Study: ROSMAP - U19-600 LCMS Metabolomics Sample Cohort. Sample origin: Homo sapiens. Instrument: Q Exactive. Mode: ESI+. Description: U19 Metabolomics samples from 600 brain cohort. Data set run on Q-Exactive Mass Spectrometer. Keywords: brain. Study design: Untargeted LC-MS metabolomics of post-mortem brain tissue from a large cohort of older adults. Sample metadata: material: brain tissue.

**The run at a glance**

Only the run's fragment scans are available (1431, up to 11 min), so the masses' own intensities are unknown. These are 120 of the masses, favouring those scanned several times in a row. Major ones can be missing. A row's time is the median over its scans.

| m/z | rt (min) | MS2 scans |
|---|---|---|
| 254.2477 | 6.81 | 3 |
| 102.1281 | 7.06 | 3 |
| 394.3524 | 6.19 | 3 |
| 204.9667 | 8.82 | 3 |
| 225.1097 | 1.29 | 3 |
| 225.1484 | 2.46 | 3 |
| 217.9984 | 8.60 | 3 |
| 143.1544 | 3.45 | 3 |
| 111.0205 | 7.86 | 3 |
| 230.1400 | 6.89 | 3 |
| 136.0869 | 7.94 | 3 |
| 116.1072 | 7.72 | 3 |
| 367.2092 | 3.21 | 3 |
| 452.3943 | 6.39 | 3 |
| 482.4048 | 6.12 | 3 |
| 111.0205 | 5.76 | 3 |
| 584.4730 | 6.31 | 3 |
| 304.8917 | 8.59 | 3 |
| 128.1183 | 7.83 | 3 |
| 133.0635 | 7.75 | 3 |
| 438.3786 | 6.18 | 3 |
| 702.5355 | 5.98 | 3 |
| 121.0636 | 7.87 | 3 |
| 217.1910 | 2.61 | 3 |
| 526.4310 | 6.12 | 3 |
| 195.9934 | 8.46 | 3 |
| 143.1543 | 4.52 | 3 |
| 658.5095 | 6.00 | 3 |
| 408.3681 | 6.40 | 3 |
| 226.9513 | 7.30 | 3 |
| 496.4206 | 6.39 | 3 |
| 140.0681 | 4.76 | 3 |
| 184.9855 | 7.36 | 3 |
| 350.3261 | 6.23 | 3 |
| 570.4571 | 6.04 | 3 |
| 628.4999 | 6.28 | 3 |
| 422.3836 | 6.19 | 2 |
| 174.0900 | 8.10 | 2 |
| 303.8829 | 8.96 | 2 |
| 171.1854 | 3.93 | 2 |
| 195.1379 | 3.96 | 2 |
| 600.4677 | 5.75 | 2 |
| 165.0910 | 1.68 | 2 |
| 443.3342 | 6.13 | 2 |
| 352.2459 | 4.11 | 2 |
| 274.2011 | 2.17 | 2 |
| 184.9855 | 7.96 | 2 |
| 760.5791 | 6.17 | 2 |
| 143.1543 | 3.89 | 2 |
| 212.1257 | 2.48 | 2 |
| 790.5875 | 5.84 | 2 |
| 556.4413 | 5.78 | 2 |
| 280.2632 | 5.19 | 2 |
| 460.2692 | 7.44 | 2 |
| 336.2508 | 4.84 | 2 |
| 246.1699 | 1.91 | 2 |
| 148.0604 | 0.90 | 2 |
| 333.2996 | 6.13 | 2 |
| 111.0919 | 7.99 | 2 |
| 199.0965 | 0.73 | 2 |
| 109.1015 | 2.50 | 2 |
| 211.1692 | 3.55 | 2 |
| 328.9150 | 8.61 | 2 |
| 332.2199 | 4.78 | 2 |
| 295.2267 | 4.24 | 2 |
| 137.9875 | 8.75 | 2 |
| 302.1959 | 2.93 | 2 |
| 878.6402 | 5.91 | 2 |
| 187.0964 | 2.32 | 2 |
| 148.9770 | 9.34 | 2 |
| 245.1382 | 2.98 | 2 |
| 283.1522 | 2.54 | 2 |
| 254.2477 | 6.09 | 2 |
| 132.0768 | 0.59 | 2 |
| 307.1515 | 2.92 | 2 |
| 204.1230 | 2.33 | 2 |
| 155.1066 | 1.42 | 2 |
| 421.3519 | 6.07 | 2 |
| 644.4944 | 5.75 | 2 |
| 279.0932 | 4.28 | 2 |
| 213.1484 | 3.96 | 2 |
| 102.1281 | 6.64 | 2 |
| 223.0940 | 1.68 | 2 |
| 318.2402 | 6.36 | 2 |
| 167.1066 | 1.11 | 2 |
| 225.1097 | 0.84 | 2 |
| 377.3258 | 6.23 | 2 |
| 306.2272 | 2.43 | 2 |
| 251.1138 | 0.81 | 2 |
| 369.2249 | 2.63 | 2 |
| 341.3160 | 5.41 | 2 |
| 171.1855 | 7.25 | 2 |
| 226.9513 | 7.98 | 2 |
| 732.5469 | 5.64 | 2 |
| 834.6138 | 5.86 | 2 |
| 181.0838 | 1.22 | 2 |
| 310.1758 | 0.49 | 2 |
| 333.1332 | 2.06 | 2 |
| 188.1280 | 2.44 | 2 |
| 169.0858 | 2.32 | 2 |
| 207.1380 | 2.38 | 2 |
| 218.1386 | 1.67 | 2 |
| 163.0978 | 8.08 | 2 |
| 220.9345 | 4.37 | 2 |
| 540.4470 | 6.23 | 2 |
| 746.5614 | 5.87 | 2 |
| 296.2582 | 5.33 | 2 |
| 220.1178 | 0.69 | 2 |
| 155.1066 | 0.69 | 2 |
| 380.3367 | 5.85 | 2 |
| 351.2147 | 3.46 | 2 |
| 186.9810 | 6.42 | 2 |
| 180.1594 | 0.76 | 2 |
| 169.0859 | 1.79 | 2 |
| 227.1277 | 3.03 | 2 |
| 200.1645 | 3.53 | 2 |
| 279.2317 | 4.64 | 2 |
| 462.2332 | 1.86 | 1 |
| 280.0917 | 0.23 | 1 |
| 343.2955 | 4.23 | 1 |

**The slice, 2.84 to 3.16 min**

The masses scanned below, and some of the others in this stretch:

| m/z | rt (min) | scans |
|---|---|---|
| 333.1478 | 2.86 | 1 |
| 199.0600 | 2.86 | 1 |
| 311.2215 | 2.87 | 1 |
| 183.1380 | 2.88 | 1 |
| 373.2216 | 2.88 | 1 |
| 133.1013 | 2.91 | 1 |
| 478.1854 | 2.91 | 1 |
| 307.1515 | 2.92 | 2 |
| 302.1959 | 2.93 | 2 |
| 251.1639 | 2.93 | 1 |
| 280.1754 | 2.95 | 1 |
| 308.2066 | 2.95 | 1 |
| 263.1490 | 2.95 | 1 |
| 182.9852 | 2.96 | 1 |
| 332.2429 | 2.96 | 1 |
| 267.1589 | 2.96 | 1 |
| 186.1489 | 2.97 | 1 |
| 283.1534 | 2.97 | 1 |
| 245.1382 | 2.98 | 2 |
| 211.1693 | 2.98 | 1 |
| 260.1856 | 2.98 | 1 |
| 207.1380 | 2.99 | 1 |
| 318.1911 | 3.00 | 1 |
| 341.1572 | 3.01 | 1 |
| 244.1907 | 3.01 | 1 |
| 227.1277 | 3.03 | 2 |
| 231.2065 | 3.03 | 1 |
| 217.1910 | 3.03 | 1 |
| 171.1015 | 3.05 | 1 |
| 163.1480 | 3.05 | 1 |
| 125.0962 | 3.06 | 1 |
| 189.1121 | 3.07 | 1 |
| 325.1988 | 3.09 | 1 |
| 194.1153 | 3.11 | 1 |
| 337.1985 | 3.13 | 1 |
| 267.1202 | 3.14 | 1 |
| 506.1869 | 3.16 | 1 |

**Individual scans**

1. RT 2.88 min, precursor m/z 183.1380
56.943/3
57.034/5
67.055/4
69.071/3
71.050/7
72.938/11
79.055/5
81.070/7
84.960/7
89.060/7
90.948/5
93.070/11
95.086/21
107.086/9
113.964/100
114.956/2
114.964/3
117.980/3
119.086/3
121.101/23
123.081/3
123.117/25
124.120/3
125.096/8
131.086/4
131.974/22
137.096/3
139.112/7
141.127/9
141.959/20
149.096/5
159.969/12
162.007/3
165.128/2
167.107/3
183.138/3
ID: Likely formula C11H18O2 ([M+H]+, ion C11H19O2+). Some main peaks are unassigned, so the spectrum may be mixed.

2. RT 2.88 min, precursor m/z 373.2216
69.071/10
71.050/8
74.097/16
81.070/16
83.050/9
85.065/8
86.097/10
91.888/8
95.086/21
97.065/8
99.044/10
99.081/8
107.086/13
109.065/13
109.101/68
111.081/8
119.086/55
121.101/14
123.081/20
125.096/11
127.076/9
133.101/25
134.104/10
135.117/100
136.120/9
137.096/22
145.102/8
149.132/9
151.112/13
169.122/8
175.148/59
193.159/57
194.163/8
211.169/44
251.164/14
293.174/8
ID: Mass differences fit C6H10O5 to 211.169, C6H12O6 to 193.159. By mass alone: 151.112 C10H15O+, 149.132 C11H17+, 145.102 C11H13+, 137.096 C9H13O+, 135.117 C10H15+, 133.101 C10H13+, 127.076 C7H11O2+, 125.096 C8H13O+, 123.081 C8H11O+, 121.101 C9H13+, 119.086 C9H11+, 111.081 C7H11O+, 109.101 C8H13+, 109.065 C7H9O+, 107.086 C8H11+, 99.081 C6H11O+, 99.044 C5H7O2+, 97.065 C6H9O+, 95.086 C7H11+, 86.097 C5H12N+, 85.065 C5H9O+, 83.050 C5H7O+, 81.070 C6H9+.

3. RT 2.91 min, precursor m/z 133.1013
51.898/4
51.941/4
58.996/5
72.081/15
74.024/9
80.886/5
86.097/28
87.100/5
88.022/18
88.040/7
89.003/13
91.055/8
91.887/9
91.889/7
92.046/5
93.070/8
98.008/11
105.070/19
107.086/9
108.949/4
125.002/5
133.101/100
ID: Mass differences fit C2H4 to 105.070, C3H6 to 91.055. By mass alone: 107.086 C8H11+, 105.070 C8H9+, 93.070 C7H9+, 91.055 C7H7+. Often a marker: 91.055 (benzyl or tropylium); isomers are possible.

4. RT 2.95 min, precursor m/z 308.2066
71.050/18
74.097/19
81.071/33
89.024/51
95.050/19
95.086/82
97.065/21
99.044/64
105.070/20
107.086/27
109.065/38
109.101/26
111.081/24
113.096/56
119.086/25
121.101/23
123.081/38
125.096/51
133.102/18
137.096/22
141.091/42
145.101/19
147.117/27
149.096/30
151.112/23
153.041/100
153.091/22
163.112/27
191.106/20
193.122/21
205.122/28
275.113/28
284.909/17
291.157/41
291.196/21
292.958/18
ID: Likely formula C14H26O6 ([M+NH4]+, ion C14H30NO6+).
Peak formulas, by exact mass: 205.122 = C13H17O2+ | 193.122 = C12H17O2+ | 163.112 = C11H15O+ | 153.091 = C9H13O2+ | 153.041 = C4H9O6+ (C10H21N lost) | 151.112 = C10H15O+ | 149.096 = C10H13O+ | 147.117 = C11H15+ | 145.101 = C11H13+ | 141.091 = C8H13O2+ | 137.096 = C9H13O+ | 133.102 = C10H13+ | 125.096 = C8H13O+ | 123.081 = C8H11O+ | 121.101 = C9H13+ | 119.086 = C9H11+ | 113.096 = C7H13O+ (C7H17NO5 lost) | 111.081 = C7H11O+ | 109.101 = C8H13+ | 109.065 = C7H9O+ | 107.086 = C8H11+ | 105.070 = C8H9+ | 99.044 = C5H7O2+ | 97.065 = C6H9O+ | 95.086 = C7H11+ | 95.050 = C6H7O+ | 89.024 = C3H5O3+ | 81.071 = C6H9+ | 71.050 = C4H7O+

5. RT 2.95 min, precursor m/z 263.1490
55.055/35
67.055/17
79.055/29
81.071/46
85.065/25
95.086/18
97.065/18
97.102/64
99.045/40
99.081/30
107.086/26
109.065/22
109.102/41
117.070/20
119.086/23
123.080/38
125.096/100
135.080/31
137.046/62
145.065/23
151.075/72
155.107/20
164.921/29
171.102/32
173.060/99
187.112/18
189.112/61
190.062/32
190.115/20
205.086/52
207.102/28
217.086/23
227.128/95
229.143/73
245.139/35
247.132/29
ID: Tentatively the lipid MG 9:1;O2 (C12H22O6, [M+H]+).
Peak formulas, by exact mass: 245.139 = C12H21O5+ (H2O lost) | 227.128 = C12H19O4+ (2 H2O lost) | 189.112 = C9H17O4+ (C3H6O2 lost) | 171.102 = C9H15O3+ (C3H8O3 lost) | 155.107 = C9H15O2+ (C3H8O4 lost) | 151.075 = C9H11O2+ | 145.065 = C10H9O+ | 135.080 = C9H11O+ | 125.096 = C8H13O+ (C4H10O5 lost) | 123.080 = C8H11O+ | 119.086 = C9H11+ | 117.070 = C9H9+ | 109.102 = C8H13+ (C4H10O6 lost) | 109.065 = C7H9O+ | 107.086 = C8H11+ | 99.081 = C6H11O+ (C6H12O5 lost) | 99.045 = C5H7O2+ (C7H16O4 lost) | 97.102 = C7H13+ (C5H10O6 lost) | 97.065 = C6H9O+ (C6H14O5 lost) | 95.086 = C7H11+ (C5H12O6 lost) | 85.065 = C5H9O+ (C7H14O5 lost) | 81.071 = C6H9+ (C6H14O6 lost) | 79.055 = C6H7+ | 67.055 = C5H7+ (C7H16O6 lost) | 55.055 = C4H7+

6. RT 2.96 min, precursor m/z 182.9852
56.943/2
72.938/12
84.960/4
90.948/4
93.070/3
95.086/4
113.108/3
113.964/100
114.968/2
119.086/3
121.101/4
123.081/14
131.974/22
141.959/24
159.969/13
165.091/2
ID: Likely inorganic or metal-containing ion.

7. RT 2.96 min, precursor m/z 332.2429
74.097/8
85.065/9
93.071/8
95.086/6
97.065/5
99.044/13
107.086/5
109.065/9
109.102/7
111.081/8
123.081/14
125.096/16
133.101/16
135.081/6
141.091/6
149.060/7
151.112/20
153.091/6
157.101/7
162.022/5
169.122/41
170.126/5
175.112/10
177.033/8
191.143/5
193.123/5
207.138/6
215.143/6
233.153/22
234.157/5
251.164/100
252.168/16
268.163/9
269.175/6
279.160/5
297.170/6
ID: Likely formula C17H30O5 ([M+NH4]+, ion C17H34NO5+).
Peak formulas, by exact mass: 269.175 = C15H25O4+ | 251.164 = C15H23O3+ | 233.153 = C15H21O2+ | 215.143 = C15H19O+ | 175.112 = C12H15O+ | 169.122 = C10H17O2+ (C7H17NO3 lost) | 157.101 = C12H13+ | 153.091 = C9H13O2+ | 151.112 = C10H15O+ | 149.060 = C9H9O2+ | 141.091 = C8H13O2+ (C9H21NO3 lost) | 135.081 = C9H11O+ | 133.101 = C10H13+ | 125.096 = C8H13O+ | 123.081 = C8H11O+ | 111.081 = C7H11O+ | 109.102 = C8H13+ | 109.065 = C7H9O+ | 107.086 = C8H11+ | 99.044 = C5H7O2+ | 97.065 = C6H9O+ | 95.086 = C7H11+ | 93.071 = C7H9+ | 85.065 = C5H9O+

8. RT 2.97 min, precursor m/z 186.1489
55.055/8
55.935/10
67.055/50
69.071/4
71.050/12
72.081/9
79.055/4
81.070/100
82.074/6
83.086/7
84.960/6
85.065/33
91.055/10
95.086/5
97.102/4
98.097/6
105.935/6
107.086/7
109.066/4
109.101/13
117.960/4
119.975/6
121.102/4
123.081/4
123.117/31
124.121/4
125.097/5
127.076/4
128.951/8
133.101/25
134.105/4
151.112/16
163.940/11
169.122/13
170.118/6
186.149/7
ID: Likely formula C10H16O2 ([M+NH4]+, ion C10H20NO2+).
Peak formulas, by exact mass: 186.149 = C10H20NO2+ precursor | 170.118 = C9H16NO2+ (CH4 lost) | 169.122 = C10H17O2+ (NH3 lost) | 151.112 = C10H15O+ (H2O + NH3 lost) | 133.101 = C10H13+ (2 H2O + NH3 lost) | 125.097 = C8H13O+ (C2H7NO lost) | 123.117 = C9H15+ (CH5NO2 lost) | 123.081 = C8H11O+ | 109.101 = C8H13+ (C2H7NO2 lost) | 109.066 = C7H9O+ | 107.086 = C8H11+ | 95.086 = C7H11+ (C3H9NO2 lost) | 91.055 = C7H7+ | 85.065 = C5H9O+ (C5H11NO lost) | 83.086 = C6H11+ (C4H9NO2 lost) | 81.070 = C6H9+ (C4H11NO2 lost) | 79.055 = C6H7+ | 71.050 = C4H7O+ (C6H13NO lost) | 67.055 = C5H7+ (C5H13NO2 lost) | 55.055 = C4H7+ (C6H13NO2 lost)

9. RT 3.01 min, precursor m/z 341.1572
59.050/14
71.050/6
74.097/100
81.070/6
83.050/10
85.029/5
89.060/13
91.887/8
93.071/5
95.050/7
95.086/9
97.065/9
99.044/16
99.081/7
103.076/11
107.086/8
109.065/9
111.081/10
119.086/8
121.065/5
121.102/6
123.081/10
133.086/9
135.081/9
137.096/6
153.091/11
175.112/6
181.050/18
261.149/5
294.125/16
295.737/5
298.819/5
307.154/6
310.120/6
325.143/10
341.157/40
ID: The ion is C15H26NaO7+. This ion alone may not settle the call.

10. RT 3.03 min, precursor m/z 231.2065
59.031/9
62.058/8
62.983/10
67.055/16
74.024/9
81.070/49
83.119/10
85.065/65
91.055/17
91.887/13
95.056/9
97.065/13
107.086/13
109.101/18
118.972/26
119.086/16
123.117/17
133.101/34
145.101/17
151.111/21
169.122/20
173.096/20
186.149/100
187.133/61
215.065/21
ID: Mass differences fit C2H7N to 186.149. By mass alone: 123.117 C9H15+, 85.065 C5H9O+, 74.024 C2H4NO2+.

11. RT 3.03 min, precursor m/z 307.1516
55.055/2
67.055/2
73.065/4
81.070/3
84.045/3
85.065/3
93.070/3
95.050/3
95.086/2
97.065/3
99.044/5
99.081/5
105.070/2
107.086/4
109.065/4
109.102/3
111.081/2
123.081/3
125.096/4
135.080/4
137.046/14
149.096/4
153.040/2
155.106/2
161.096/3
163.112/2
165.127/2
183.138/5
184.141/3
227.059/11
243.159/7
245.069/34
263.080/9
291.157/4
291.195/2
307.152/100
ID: Likely formula C15H24O5 ([M+Na]+, ion C15H24NaO5+).

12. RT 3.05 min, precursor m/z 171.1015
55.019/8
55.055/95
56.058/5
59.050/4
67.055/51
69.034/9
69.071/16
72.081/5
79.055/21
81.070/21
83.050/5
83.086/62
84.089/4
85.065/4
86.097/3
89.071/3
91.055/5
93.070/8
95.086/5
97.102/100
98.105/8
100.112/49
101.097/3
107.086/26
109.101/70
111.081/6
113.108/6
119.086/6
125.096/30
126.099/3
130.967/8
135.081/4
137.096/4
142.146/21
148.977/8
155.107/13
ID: Likely formula C9H14O3 ([M+H]+, ion C9H15O3+).
Peak formulas, by exact mass: 125.096 = C8H13O+ (CH2O2 lost) | 111.081 = C7H11O+ (C2H4O2 lost) | 109.101 = C8H13+ (CH2O3 lost) | 107.086 = C8H11+ (CH2O2 + H2O lost) | 97.102 = C7H13+ (C2H2O3 lost) | 95.086 = C7H11+ (C2H4O3 lost) | 93.070 = C7H9+ (C2H6O3 lost) | 91.055 = C7H7+ | 83.086 = C6H11+ (C3H4O3 lost) | 83.050 = C5H7O+ (C4H8O2 lost) | 81.070 = C6H9+ (C3H6O3 lost) | 79.055 = C6H7+ (C3H8O3 lost) | 69.071 = C5H9+ (C4H6O3 lost) | 69.034 = C4H5O+ (C5H10O2 lost) | 67.055 = C5H7+ (C4H8O3 lost) | 55.055 = C4H7+ (C5H8O3 lost) | 55.019 = C3H3O+ (C6H12O2 lost)

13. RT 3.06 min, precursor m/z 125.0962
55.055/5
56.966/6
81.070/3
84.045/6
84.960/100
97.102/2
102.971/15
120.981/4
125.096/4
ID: Likely formula C8H12O ([M+H]+, ion C8H13O+). Some main peaks are unassigned, so the spectrum may be mixed.

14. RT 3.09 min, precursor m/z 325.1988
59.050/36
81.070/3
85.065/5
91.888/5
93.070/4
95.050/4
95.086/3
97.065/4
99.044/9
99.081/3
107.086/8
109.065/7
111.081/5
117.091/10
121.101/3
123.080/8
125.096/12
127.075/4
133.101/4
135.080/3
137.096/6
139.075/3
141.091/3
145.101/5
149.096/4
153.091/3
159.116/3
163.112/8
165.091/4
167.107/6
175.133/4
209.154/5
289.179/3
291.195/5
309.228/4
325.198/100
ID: Likely formula C16H30O5 ([M+Na]+, ion C16H30NaO5+). This ion alone may not settle the call.
Peak formulas, by exact mass: 325.198 = C16H30NaO5+ precursor | 209.154 = C13H21O2+ | 175.133 = C9H19O3+ (C7H11NaO2 lost) | 167.107 = C10H15O2+ | 165.091 = C10H13O2+ | 163.112 = C11H15O+ | 159.116 = C12H15+ | 153.091 = C9H13O2+ | 149.096 = C10H13O+ | 145.101 = C11H13+ | 141.091 = C8H13O2+ (C8H17NaO3 lost) | 139.075 = C8H11O2+ | 137.096 = C9H13O+ | 135.080 = C9H11O+ | 133.101 = C10H13+ | 127.075 = C7H11O2+ (C9H19NaO3 lost) | 125.096 = C8H13O+ | 123.080 = C8H11O+ | 121.101 = C9H13+ | 117.091 = C6H13O2+ | 111.081 = C7H11O+ | 109.065 = C7H9O+ | 107.086 = C8H11+ | 99.081 = C6H11O+ | 99.044 = C5H7O2+ | 97.065 = C6H9O+ | 95.086 = C7H11+ | 95.050 = C6H7O+ | 93.070 = C7H9+ | 85.065 = C5H9O+ | 81.070 = C6H9+ | 59.050 = C3H7O+

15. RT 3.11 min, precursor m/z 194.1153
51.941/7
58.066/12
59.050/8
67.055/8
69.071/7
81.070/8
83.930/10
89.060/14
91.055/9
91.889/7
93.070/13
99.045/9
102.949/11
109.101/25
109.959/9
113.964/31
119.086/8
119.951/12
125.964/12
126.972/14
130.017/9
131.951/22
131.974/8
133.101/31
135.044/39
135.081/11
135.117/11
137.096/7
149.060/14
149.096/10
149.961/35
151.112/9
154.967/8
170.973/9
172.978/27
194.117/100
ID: Likely inorganic or metal-containing ion. A better scan would help confirm this.

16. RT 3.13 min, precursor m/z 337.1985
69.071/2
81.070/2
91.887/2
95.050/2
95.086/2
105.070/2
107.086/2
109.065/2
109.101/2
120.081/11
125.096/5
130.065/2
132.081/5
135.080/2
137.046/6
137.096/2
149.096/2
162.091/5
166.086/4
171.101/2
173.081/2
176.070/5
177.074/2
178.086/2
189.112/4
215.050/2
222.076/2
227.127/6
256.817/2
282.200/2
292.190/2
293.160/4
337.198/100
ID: By mass alone: 173.081 C8H13O4+, 162.091 C10H12NO+, 137.096 C9H13O+, 137.046 C5H5N4O+, 135.080 C9H11O+, 132.081 C9H10N+, 130.065 C9H8N+, 125.096 C8H13O+, 120.081 C8H10N+, 109.101 C8H13+, 109.065 C7H9O+, 107.086 C8H11+, 105.070 C8H9+, 95.086 C7H11+, 95.050 C6H7O+, 81.070 C6H9+. Often a marker: 130.065 (indole methylene), 120.081 (phenylalanine immonium); isomers are possible.

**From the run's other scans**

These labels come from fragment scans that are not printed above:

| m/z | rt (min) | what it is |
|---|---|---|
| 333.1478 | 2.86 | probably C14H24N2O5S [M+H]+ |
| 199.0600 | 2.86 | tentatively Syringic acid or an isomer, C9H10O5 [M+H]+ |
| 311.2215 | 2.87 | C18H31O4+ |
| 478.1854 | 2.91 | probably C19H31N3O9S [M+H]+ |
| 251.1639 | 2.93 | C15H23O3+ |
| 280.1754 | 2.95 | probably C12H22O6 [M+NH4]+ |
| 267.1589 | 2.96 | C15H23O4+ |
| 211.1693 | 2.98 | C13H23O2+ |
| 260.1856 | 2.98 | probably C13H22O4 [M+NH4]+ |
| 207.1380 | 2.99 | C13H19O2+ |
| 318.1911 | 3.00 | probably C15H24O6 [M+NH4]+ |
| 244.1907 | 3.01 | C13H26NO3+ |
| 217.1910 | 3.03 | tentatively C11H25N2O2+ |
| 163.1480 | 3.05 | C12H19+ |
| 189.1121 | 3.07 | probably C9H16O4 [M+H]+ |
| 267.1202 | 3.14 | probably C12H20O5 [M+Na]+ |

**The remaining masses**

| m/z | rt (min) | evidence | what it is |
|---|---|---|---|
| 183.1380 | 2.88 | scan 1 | probably C11H18O2 [M+H]+ (the spectrum may be mixed) |
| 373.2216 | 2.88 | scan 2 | not assigned |
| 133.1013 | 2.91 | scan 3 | not assigned |
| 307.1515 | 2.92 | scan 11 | probably C15H24O5 [M+Na]+ |
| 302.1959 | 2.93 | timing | probably [M+NH4]+ of the molecule that gives 307.1515 (C15H24O5) |
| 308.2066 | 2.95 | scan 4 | probably C14H26O6 [M+NH4]+ |
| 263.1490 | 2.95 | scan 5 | tentatively MG 9:1;O2, C12H22O6 [M+H]+ |
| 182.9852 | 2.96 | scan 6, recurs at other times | probably an inorganic or metal-containing ion (perhaps background, or a peak's tail) |
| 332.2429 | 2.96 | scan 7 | probably C17H30O5 [M+NH4]+ |
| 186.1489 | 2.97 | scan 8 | probably C10H16O2 [M+NH4]+ |
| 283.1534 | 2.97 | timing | probably [M+H-H2O]+ of the molecule that gives 318.1911 (C15H24O6) |
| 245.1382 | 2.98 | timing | probably [M+H-H2O]+ of the molecule that gives 280.1754 (C12H22O6) |
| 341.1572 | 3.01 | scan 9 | probably C15H26NaO7+ |
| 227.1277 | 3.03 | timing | probably [M+H-2H2O]+ of the molecule that gives 263.1490 (tentatively MG 9:1;O2) |
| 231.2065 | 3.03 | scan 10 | not assigned |
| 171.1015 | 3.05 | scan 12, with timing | probably [M+H-H2O]+ of the molecule that gives 189.1121 (C9H16O4) |
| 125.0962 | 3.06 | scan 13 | probably C8H12O [M+H]+ (the spectrum may be mixed) |
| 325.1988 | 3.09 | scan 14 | probably C16H30O5 [M+Na]+ |
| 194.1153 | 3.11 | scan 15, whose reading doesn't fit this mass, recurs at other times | not assigned (perhaps background, or a peak's tail) |
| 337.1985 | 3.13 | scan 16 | not assigned |
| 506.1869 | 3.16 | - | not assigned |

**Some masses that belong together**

- At 2.92 min, 2 masses probably come from one molecule, C15H24O5: 307.1515 [M+Na]+ and 302.1959 [M+NH4]+.
- At 2.95 min, 2 masses probably come from one molecule, C12H22O6: 280.1754 [M+NH4]+ and 245.1382 [M+H-H2O]+.
- At 2.95 min, 2 masses probably come from one molecule, tentatively MG 9:1;O2 (C12H22O6): 263.1490 [M+H]+ and 227.1277 [M+H-2H2O]+.
- At 3.00 min, 2 masses probably come from one molecule, C15H24O6: 318.1911 [M+NH4]+ and 283.1534 [M+H-H2O]+.
- At 3.07 min, 2 masses probably come from one molecule, C9H16O4: 189.1121 [M+H]+ and 171.1015 [M+H-H2O]+.